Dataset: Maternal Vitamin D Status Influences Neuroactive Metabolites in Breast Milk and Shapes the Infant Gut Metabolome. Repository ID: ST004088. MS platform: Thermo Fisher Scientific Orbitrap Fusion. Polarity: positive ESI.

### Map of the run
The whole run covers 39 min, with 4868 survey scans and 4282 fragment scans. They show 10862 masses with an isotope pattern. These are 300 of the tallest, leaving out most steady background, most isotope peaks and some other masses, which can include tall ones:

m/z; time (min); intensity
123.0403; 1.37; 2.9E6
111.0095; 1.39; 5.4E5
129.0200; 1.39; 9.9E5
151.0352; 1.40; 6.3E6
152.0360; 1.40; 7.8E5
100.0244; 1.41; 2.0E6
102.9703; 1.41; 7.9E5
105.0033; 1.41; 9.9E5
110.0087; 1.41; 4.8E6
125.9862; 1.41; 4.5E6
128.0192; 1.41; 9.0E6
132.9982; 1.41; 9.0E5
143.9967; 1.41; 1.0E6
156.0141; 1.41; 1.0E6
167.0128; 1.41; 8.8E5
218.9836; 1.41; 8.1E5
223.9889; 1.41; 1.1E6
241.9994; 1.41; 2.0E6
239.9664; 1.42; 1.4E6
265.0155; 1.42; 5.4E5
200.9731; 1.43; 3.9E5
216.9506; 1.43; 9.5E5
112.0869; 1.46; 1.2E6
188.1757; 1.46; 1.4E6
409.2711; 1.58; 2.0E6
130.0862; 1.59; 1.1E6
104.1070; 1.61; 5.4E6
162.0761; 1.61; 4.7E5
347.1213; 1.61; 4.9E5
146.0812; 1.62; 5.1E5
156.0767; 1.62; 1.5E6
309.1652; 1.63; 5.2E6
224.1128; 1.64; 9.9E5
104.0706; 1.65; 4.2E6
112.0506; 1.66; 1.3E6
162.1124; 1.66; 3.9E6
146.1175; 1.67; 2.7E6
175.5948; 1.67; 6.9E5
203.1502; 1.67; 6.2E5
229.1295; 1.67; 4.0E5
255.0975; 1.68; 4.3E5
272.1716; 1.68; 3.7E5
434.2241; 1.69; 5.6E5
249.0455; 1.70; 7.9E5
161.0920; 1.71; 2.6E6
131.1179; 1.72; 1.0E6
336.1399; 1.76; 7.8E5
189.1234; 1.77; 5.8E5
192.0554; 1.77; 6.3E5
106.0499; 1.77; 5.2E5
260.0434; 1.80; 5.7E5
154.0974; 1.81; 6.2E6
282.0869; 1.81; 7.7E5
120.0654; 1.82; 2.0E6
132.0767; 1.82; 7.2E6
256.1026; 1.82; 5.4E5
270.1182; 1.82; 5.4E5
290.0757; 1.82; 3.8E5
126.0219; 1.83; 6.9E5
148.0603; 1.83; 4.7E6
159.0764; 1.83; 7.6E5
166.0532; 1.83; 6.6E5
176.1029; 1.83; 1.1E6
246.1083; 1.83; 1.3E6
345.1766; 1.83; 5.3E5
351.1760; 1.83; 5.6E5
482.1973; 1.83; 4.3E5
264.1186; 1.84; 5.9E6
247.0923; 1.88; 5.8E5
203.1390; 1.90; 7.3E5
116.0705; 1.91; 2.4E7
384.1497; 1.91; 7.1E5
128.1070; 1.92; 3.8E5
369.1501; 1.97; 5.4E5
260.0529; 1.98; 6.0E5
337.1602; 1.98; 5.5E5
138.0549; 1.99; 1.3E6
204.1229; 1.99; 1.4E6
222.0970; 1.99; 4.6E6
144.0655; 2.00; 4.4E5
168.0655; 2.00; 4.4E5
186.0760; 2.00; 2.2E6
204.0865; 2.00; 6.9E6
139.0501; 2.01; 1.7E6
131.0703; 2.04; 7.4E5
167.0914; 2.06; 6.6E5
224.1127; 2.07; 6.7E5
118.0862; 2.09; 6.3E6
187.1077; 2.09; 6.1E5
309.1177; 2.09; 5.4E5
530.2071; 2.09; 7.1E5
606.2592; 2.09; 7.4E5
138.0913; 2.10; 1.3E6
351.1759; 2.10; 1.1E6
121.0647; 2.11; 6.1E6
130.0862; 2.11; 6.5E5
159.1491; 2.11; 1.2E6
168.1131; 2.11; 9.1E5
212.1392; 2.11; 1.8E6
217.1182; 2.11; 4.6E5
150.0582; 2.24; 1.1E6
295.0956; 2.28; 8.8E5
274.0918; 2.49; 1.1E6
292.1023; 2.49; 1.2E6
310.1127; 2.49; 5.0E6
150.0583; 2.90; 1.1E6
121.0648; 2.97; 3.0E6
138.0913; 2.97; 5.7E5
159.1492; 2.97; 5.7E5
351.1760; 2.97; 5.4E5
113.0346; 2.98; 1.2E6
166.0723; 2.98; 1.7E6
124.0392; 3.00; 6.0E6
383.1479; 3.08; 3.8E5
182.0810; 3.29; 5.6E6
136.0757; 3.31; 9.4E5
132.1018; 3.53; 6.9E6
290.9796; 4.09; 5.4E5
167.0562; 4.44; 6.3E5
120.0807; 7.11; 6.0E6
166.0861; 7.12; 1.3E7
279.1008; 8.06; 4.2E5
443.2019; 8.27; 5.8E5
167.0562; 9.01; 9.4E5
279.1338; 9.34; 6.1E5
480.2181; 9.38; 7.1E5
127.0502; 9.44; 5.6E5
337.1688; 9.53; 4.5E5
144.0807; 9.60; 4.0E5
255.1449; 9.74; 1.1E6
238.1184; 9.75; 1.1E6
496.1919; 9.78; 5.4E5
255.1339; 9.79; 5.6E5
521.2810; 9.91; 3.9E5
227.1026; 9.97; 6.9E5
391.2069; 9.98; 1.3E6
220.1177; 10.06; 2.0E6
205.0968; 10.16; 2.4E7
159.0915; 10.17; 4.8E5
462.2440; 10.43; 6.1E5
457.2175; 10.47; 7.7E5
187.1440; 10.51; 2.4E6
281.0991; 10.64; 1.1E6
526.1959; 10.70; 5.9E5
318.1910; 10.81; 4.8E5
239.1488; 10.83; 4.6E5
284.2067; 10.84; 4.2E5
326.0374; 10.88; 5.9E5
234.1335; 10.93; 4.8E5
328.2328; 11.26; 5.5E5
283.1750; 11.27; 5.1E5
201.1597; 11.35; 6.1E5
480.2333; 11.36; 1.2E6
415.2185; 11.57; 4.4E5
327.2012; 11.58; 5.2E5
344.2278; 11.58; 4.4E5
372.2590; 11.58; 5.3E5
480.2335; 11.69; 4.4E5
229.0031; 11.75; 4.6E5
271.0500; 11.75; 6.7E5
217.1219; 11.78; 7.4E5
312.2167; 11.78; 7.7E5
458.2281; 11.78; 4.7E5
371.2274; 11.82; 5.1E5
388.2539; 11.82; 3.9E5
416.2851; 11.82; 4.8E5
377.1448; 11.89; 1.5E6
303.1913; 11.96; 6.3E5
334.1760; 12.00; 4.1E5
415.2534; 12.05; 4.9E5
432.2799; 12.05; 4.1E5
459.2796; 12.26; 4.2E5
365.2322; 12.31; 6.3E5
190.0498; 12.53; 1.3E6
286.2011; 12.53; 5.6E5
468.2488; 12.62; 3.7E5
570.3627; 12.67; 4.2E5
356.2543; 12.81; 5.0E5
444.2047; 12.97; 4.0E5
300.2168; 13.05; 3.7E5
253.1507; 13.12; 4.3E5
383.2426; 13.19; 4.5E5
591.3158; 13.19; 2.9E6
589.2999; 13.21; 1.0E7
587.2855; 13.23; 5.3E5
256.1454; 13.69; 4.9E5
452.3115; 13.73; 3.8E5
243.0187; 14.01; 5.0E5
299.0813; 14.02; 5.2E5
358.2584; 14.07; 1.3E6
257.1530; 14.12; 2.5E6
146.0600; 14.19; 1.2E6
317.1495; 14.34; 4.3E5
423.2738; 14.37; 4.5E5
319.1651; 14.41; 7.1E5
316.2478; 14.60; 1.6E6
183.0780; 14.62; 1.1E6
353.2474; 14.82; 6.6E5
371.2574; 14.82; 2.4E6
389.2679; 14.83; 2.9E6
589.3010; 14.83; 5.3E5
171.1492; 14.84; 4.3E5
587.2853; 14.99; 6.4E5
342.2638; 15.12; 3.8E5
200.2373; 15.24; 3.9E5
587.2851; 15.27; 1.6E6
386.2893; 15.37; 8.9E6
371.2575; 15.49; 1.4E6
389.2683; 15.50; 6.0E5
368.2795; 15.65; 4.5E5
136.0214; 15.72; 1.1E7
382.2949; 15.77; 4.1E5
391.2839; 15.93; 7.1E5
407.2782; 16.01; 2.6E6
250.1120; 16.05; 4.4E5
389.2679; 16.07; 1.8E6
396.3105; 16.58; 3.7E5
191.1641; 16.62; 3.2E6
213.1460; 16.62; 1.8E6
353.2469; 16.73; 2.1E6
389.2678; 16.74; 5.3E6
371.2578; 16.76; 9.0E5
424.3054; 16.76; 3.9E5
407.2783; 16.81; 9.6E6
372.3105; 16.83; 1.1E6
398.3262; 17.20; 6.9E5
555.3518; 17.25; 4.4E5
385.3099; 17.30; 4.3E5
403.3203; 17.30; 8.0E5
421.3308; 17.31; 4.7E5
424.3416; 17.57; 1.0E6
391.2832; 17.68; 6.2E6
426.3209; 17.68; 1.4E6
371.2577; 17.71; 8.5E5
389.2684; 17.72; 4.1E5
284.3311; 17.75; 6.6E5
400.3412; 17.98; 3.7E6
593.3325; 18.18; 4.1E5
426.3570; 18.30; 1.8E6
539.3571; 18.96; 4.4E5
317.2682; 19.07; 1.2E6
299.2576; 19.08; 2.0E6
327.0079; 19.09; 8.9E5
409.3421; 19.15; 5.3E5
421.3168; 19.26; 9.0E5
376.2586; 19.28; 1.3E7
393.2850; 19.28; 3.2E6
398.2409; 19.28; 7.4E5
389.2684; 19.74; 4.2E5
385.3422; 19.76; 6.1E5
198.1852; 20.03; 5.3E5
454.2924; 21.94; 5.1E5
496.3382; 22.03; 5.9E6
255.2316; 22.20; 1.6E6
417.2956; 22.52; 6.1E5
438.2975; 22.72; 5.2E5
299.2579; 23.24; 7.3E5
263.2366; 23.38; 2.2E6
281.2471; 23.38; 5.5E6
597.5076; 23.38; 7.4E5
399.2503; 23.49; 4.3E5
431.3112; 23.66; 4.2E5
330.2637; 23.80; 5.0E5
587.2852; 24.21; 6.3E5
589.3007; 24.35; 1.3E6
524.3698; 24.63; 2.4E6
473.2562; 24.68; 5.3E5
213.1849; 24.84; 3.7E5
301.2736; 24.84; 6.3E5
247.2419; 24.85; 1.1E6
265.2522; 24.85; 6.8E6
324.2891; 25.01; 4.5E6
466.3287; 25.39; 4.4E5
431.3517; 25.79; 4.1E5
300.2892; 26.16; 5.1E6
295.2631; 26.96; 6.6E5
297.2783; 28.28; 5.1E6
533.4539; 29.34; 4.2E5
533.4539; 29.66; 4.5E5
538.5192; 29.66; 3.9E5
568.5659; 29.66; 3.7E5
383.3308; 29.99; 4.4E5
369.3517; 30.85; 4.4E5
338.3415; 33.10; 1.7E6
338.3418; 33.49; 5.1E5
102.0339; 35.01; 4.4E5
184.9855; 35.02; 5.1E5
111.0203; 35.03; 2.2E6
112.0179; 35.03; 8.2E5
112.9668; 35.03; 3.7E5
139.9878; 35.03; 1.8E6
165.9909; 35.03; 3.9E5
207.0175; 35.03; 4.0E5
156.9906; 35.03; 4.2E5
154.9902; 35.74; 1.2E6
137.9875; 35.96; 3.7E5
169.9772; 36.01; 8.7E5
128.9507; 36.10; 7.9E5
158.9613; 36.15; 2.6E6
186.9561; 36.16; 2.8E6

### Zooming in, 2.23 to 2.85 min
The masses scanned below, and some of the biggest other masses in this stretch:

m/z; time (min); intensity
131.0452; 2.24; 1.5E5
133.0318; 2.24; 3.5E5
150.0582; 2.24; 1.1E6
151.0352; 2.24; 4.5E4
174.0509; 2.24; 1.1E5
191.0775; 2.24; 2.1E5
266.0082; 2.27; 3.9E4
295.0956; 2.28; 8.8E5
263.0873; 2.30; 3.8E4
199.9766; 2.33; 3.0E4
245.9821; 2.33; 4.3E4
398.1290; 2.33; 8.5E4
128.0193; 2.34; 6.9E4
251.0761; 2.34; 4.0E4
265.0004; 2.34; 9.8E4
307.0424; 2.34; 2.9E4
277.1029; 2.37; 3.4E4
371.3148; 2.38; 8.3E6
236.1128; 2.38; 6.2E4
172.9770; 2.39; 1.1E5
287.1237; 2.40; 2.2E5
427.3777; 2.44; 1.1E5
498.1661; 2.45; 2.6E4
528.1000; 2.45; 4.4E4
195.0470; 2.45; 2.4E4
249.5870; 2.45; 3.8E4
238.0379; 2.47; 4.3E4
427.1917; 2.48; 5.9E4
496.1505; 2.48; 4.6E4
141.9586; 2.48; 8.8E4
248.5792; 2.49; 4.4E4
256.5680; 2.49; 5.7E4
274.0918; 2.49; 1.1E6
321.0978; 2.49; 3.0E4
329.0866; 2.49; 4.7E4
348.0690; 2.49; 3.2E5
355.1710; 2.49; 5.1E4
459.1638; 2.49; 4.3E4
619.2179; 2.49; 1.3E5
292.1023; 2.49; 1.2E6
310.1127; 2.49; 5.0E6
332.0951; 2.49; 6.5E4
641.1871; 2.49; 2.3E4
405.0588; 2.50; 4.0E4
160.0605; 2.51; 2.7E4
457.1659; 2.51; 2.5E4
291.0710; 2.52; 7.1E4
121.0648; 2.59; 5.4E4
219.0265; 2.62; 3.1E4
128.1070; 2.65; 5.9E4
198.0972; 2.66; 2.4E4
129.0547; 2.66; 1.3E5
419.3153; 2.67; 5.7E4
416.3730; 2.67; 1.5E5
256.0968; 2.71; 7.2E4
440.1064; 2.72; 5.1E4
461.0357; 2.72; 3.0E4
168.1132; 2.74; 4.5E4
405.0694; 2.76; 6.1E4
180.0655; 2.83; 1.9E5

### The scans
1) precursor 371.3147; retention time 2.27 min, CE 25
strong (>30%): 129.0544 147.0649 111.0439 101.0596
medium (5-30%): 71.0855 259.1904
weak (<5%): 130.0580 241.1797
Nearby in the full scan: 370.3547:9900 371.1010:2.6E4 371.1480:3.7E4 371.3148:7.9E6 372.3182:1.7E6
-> C22H42O4, seen as [M+H]+. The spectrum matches Di(2-ethylhexyl) adipate, C(CC)(CCCC)COC(=O)CCCCC(=O)OCC(CC)CCCC (MSI level 2).

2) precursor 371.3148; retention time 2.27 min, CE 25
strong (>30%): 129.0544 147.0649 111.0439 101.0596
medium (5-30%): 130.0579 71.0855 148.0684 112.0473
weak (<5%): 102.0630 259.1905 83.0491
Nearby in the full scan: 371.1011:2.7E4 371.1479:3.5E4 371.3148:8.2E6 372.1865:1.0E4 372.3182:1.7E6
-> Putatively Di(2-ethylhexyl) adipate (C22H42O4, [M+H]+): C(CCCC(=O)OCC(CC)CCCC)C(=O)OCC(CC)CCCC

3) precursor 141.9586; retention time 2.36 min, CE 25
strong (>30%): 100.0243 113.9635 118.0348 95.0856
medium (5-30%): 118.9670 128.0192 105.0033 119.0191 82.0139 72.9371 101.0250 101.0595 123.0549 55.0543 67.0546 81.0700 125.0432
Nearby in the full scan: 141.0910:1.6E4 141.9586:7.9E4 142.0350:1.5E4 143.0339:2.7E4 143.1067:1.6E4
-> Likely inorganic or metal-containing ion. A better scan would help confirm this.

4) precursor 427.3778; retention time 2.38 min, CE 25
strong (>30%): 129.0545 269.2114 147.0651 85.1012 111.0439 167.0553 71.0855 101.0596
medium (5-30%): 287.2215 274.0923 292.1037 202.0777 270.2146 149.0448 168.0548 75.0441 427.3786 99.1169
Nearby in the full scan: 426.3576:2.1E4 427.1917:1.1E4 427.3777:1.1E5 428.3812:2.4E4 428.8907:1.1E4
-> C26H51O4+; most likely C26H50O4 as [M+H]+. No structure assigned.
Chance of each structure for C26H50O4 [M+H]+: bis(8-methylnonyl) hexanedioate, CC(C)CCCCCCCOC(=O)CCCCC(=O)OCCCCCCCC(C)C, p=21%; didecyl hexanedioate, CCCCCCCCCCOC(=O)CCCCC(=O)OCCCCCCCCCC, p=5%; CC(C)CCCC(C)CCOC(=O)CCCCC(=O)OCCC(C)CCCC(C)C (in silico), p=4%; bis(5-methyl-2-propan-2-ylhexyl) hexanedioate, CC(C)CCC(COC(=O)CCCCC(=O)OCC(CCC(C)C)C(C)C)C(C)C, p=4%; bis(2-ethyloctyl) hexanedioate, CCCCCCC(CC)COC(=O)CCCCC(=O)OCC(CC)CCCCCC, p=4%; other, p=62%

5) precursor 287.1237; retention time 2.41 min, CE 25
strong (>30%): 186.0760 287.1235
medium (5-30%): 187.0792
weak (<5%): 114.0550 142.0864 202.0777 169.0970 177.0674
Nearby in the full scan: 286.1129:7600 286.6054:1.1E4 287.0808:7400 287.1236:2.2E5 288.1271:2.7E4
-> Ion formula probably C12H19N2O6+.
Chance of each structure: Deoxymugineic acid (DMA), O=C(O)C(O)CCNC(CCN1CCC1C(=O)O)C(=O)O as [M+H-H2O]+, p=26%; O=C(O)C1CCN1CCC(C(=O)O)N1CCC1C(=O)O as [M+H]+ (in silico), p=14%; other, p=60%

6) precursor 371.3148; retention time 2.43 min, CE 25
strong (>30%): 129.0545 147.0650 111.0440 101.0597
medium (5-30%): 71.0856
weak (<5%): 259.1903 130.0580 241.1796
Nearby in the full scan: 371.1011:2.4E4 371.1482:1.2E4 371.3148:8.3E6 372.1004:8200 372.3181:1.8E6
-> C22H42O4, seen as [M+H]+. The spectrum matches Di(2-ethylhexyl) adipate, O(CC(CC)CCCC)C(=O)CCCCC(=O)OCC(CC)CCCC (MSI level 2).

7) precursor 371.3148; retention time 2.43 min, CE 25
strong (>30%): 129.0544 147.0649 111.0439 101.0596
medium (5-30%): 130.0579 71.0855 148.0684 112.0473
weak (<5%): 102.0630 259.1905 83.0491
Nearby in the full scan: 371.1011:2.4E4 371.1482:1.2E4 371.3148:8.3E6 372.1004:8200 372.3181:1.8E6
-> Fragment formulas: 259.1905 C14H27O4+, 147.0649 C6H11O4+, 129.0544 C6H9O3+, 111.0439 C6H7O2+, 101.0596 C5H9O2+, 71.0855 C5H11+. [M+H]+, C22H42O4, CCCCC(CC)COC(=O)CCCCC(=O)OCC(CC)CCCC, Di(2-ethylhexyl) adipate [level 2]

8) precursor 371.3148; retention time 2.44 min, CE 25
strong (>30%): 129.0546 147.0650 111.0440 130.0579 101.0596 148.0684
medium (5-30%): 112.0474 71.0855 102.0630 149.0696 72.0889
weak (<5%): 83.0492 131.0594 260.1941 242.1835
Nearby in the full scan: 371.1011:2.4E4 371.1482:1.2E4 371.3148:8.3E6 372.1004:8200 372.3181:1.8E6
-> Assigned ions: 147.0650 C6H11O4+, 129.0546 C6H9O3+. Tentative: Di(2-ethylhexyl) adipate (C22H42O4, [M+H]+), CCCCC(CC)COC(=O)CCCCC(=O)OCC(CC)CCCC, or a close isomer.

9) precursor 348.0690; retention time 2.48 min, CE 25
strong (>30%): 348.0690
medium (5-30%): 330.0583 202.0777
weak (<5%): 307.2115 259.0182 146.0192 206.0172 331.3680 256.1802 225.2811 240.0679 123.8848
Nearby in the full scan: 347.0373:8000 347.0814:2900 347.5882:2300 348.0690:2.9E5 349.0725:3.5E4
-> C11H19KNO9+; most likely C11H19NO9 as [M+K]+. No structure assigned. Another ion of the same compound would help confirm this.

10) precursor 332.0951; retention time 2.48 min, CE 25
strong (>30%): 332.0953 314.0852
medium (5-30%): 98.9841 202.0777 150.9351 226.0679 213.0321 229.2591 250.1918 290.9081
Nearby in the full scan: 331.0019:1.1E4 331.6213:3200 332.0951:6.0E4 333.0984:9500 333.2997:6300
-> Comes out with scan 9, and together they fit one molecule, C11H19NO9, as [M+K]+ there and [M+Na]+ here. That would make the ion C11H19NNaO9+.
Chance of each structure for C11H19NO9 [M+Na]+: N-acetylneuraminate, CC(=O)NC1C(O)CC(O)(C(=O)O)OC1C(O)C(O)CO, p=30%; other, p=70%

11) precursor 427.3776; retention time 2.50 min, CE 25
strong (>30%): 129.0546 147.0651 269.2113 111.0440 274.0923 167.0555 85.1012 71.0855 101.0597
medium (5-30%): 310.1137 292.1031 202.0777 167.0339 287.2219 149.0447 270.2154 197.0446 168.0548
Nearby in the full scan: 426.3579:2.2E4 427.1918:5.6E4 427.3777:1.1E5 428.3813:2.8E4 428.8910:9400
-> Fragment formulas: 269.2113 C16H29O3+, 147.0651 C6H11O4+, 129.0546 C6H9O3+. C26H51O4+; most likely C26H50O4 as [M+H]+. No structure assigned.
Chance of each structure for C26H50O4 [M+H]+: bis(8-methylnonyl) hexanedioate, CC(C)CCCCCCCOC(=O)CCCCC(=O)OCCCCCCCC(C)C, p=20%; didecyl hexanedioate, CCCCCCCCCCOC(=O)CCCCC(=O)OCCCCCCCCCC, p=5%; CC(C)CCCC(C)CCOC(=O)CCCCC(=O)OCCC(C)CCCC(C)C (in silico), p=4%; bis(5-methyl-2-propan-2-ylhexyl) hexanedioate, CC(C)CCC(COC(=O)CCCCC(=O)OCC(CCC(C)C)C(C)C)C(C)C, p=4%; bis(2-ethyloctyl) hexanedioate, CCCCCCC(CC)COC(=O)CCCCC(=O)OCC(CC)CCCCCC, p=4%; other, p=63%

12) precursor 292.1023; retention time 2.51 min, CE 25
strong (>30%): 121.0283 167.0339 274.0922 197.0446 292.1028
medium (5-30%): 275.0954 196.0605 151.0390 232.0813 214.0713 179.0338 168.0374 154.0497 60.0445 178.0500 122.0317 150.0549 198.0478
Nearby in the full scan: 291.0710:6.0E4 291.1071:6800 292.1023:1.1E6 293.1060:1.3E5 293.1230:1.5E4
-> Composition C11H18NO8+; not identified further.

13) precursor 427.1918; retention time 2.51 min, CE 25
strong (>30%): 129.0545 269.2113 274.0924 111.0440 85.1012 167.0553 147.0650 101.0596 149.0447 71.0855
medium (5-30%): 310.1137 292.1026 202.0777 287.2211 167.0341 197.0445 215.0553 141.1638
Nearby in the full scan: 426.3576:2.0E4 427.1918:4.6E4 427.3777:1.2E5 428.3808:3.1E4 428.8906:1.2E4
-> Fragments with one fitting formula: 147.0650 C6H11O4+, 129.0545 C6H9O3+, 111.0440 C6H7O2+, 101.0596 C5H9O2+, 85.1012 C6H13+. The spectrum may be mixed.

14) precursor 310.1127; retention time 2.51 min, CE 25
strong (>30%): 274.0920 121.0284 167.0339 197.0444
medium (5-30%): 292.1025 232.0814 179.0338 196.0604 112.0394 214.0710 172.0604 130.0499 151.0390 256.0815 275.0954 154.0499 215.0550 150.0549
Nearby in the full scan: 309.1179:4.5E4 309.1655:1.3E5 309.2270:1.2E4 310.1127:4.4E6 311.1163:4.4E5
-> Appears at about the same time as scan 9, and the two masses fit one molecule, C11H19NO9, as [M+K]+ there and [M+H]+ here. That would make the ion C11H20NO9+.

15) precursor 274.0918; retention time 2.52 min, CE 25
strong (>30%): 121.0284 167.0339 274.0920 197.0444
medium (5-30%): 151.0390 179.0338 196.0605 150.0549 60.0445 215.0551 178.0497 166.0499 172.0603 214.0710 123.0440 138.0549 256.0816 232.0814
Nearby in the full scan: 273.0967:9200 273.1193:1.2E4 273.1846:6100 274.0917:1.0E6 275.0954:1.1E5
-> Elutes with scan 12, whose fragments include this mass, so it may be a piece broken off in the ion source. From this scan alone: Composition C11H16NO7+; not identified further.

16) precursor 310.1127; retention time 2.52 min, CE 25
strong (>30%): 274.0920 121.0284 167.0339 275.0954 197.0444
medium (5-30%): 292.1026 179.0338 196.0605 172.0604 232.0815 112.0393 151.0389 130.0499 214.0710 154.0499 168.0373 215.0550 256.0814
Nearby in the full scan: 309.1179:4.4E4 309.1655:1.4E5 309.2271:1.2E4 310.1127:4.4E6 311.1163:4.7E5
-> Elutes with scan 9, and together they fit one molecule, C11H19NO9, as [M+K]+ there and [M+H]+ here. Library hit: N-acetylneuraminate; C11H19NO9; [M+H]+; CC(O)=NC1C(O)CC(O)(C(=O)O)OC1C(O)C(O)CO. The spectrum does not separate it from Aceneuramic acid (CC(=O)NC(C(O)CC(=O)C(=O)O)C(O)C(O)C(O)CO).

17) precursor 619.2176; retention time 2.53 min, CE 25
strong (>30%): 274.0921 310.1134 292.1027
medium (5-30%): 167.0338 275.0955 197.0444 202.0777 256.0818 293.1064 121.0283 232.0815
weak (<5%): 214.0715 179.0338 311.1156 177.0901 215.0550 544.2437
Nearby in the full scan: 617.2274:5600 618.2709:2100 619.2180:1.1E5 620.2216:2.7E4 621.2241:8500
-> Elutes with scan 16, and together they fit one molecule, C11H19NO9, as [M+H]+ there and [2M+H]+ here. So this ion is probably C22H39N2O18+.

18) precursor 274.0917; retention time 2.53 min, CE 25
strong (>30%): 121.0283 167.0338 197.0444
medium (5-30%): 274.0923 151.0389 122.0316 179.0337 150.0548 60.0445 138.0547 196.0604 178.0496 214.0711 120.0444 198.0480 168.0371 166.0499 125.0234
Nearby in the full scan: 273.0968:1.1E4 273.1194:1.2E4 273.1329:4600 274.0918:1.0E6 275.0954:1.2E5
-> Comes out with scan 16, and together they fit one molecule, C11H19NO9, as [M+H]+ there and [M+H-2H2O]+ here. That would make the ion C11H16NO7+.

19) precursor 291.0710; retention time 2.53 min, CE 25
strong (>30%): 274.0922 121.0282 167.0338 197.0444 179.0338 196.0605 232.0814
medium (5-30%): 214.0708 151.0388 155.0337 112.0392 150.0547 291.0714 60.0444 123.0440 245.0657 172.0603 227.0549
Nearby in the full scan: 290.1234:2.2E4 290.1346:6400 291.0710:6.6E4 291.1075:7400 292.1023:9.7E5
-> Neutral losses: CH2O2 to 245.0657, CH2O2 + H2O to 227.0549. Fragments with one fitting formula: 172.0603 C7H10NO4+, 155.0337 C7H7O4+, 123.0440 C7H7O2+, 112.0392 C5H6NO2+, 60.0444 C2H6NO+.

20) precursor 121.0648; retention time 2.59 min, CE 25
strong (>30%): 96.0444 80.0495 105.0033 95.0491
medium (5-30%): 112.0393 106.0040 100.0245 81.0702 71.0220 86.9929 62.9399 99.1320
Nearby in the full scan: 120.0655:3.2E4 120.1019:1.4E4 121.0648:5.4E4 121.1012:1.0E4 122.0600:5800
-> Ion formula probably C8H9O+. The call may need more than this one scan. Some main peaks are unassigned, so the spectrum may be mixed.

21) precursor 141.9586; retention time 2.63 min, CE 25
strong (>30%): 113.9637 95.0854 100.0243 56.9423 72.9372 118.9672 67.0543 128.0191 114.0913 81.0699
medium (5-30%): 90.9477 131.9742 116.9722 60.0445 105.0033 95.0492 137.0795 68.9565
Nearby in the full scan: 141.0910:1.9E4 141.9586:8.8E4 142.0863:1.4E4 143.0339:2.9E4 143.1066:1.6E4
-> Likely inorganic or metal-containing ion.

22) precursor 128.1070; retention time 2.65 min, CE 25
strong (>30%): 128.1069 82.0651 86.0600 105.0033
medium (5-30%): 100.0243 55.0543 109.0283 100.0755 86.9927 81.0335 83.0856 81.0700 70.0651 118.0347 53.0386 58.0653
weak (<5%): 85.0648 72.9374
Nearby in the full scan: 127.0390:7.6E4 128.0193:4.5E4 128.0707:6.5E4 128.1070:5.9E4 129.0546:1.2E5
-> Composition C7H14NO+; not identified further.

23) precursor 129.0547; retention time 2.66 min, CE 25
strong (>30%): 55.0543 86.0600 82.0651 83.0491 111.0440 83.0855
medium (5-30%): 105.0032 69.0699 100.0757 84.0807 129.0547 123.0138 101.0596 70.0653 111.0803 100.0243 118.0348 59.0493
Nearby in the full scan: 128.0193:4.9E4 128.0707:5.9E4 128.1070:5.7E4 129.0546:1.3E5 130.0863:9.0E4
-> Neutral losses: H2O to 111.0440, CO to 101.0596, CH2O2 to 83.0491, C2H2O3 to 55.0543. Fragments with one fitting formula: 111.0440 C6H7O2+, 101.0596 C5H9O2+, 83.0491 C5H7O+, 69.0699 C5H9+, 55.0543 C4H7+.

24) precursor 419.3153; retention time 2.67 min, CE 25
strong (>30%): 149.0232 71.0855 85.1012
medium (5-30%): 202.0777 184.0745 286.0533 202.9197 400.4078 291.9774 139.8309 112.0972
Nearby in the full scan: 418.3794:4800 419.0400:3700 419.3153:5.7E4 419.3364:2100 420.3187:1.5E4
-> Fragments: 149.0232 C8H5O3+, 85.1012 C6H13+, 71.0855 C5H11+. Likely Diisononyl phthalate, CC(C)CCCCCCOC(=O)c1ccccc1C(=O)OCCCCCCC(C)C or a close isomer (C26H42O4, [M+H]+). Class: Benzene and substituted derivatives.
Chance of each structure for C26H42O4 [M+H]+: Diisononyl phthalate, CC(C)CCCCCCOC(=O)c1ccccc1C(=O)OCCCCCCC(C)C, p=20%; Bis(3,5,5-trimethylhexyl) phthalate, CC(CCOC(=O)c1ccccc1C(=O)OCCC(C)CC(C)(C)C)CC(C)(C)C, p=9%; bis(2,4-dimethylheptyl) benzene-1,2-dicarboxylate, CCCC(C)CC(C)COC(=O)c1ccccc1C(=O)OCC(C)CC(C)CCC, p=5%; Dinonyl phthalate, CCCCCCCCCOC(=O)c1ccccc1C(=O)OCCCCCCCCC, p=4%; other, p=62%

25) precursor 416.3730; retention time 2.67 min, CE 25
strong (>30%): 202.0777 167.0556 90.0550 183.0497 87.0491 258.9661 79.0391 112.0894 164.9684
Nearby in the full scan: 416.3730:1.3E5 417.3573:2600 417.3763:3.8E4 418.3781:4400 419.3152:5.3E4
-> Ion formula probably C24H50NO4+. Some main peaks are unassigned, so the spectrum may be mixed.

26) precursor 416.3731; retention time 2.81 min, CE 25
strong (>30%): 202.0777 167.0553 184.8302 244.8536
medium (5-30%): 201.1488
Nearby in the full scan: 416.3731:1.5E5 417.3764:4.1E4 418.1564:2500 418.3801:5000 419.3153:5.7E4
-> Ion formula probably C24H50NO4+.

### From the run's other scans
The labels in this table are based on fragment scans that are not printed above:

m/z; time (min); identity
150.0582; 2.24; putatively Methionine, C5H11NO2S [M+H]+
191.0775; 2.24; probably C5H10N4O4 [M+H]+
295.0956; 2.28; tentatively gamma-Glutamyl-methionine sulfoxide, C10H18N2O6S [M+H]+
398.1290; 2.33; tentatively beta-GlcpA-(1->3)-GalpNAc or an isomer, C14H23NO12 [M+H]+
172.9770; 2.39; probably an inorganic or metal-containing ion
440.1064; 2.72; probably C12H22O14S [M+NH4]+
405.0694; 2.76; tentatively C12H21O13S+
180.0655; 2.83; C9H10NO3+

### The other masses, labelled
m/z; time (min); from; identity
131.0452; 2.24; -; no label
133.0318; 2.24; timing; probably [M+H-NH3]+ of the molecule that gives 150.0582 (putatively Methionine)
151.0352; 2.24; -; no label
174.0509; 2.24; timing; probably [M+H-NH3]+ of the molecule that gives 191.0775 (C5H10N4O4)
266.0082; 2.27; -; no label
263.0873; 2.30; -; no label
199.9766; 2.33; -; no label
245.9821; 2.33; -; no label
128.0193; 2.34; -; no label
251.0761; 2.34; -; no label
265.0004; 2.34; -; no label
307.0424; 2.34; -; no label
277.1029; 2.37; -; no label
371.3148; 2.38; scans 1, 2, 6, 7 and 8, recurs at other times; putatively Di(2-ethylhexyl) adipate, C22H42O4 [M+H]+, usually a lab contaminant (perhaps background, or a peak's tail)
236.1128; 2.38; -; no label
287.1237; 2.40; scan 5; tentatively C12H19N2O6+
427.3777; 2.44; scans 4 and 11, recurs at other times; probably C26H50O4 [M+H]+ (perhaps background, or a peak's tail)
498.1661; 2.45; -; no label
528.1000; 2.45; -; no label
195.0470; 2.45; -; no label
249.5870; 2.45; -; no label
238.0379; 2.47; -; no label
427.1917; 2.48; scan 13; no label
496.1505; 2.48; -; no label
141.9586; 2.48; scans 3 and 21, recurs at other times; probably an inorganic or metal-containing ion (perhaps background, or a peak's tail)
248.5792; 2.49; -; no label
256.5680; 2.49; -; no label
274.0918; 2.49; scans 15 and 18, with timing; probably [M+H-2H2O]+ of the molecule that gives 310.1127 (putatively N-acetylneuraminate or an isomer)
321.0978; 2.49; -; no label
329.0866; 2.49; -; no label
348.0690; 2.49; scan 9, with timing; probably [M+K]+ of the molecule that gives 310.1127 (putatively N-acetylneuraminate or an isomer)
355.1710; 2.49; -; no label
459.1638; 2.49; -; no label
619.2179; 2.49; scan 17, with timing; probably [2M+H]+ of the molecule that gives 310.1127 (putatively N-acetylneuraminate or an isomer)
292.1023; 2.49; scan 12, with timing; probably [M+H-H2O]+ of the molecule that gives 310.1127 (putatively N-acetylneuraminate or an isomer)
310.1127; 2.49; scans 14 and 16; putatively N-acetylneuraminate or an isomer, C11H19NO9 [M+H]+
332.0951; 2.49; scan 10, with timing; probably [M+Na]+ of the molecule that gives 310.1127 (putatively N-acetylneuraminate or an isomer)
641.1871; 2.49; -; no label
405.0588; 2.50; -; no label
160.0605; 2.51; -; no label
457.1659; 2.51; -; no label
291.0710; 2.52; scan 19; no label
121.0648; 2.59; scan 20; tentatively C8H9O+ (the spectrum may be mixed)
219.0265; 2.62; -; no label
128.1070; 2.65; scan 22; C7H14NO+
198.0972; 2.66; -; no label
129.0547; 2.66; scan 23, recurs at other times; no label (perhaps background, or a peak's tail)
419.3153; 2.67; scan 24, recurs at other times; likely Diisononyl phthalate or an isomer, C26H42O4 [M+H]+, usually a lab contaminant (perhaps background, or a peak's tail)
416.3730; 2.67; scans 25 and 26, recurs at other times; tentatively C24H50NO4+ (the spectrum may be mixed) (perhaps background, or a peak's tail)
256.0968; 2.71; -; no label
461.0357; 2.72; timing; probably [M+K]+ of the molecule that gives 440.1064 (C12H22O14S)
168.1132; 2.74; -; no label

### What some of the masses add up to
- At 2.24 min, 2 masses probably come from one molecule, putatively Methionine (C5H11NO2S): 150.0582 [M+H]+ and 133.0318 [M+H-NH3]+.
- At 2.24 min, 2 masses probably come from one molecule, C5H10N4O4: 191.0775 [M+H]+ and 174.0509 [M+H-NH3]+.
- At 2.49 min, 6 masses probably come from one molecule, putatively N-acetylneuraminate or an isomer (C11H19NO9): 310.1127 [M+H]+, 332.0951 [M+Na]+, 348.0690 [M+K]+, 292.1023 [M+H-H2O]+, 274.0918 [M+H-2H2O]+ and 619.2179 [2M+H]+.
- At 2.72 min, 2 masses probably come from one molecule, C12H22O14S: 440.1064 [M+NH4]+ and 461.0357 [M+K]+.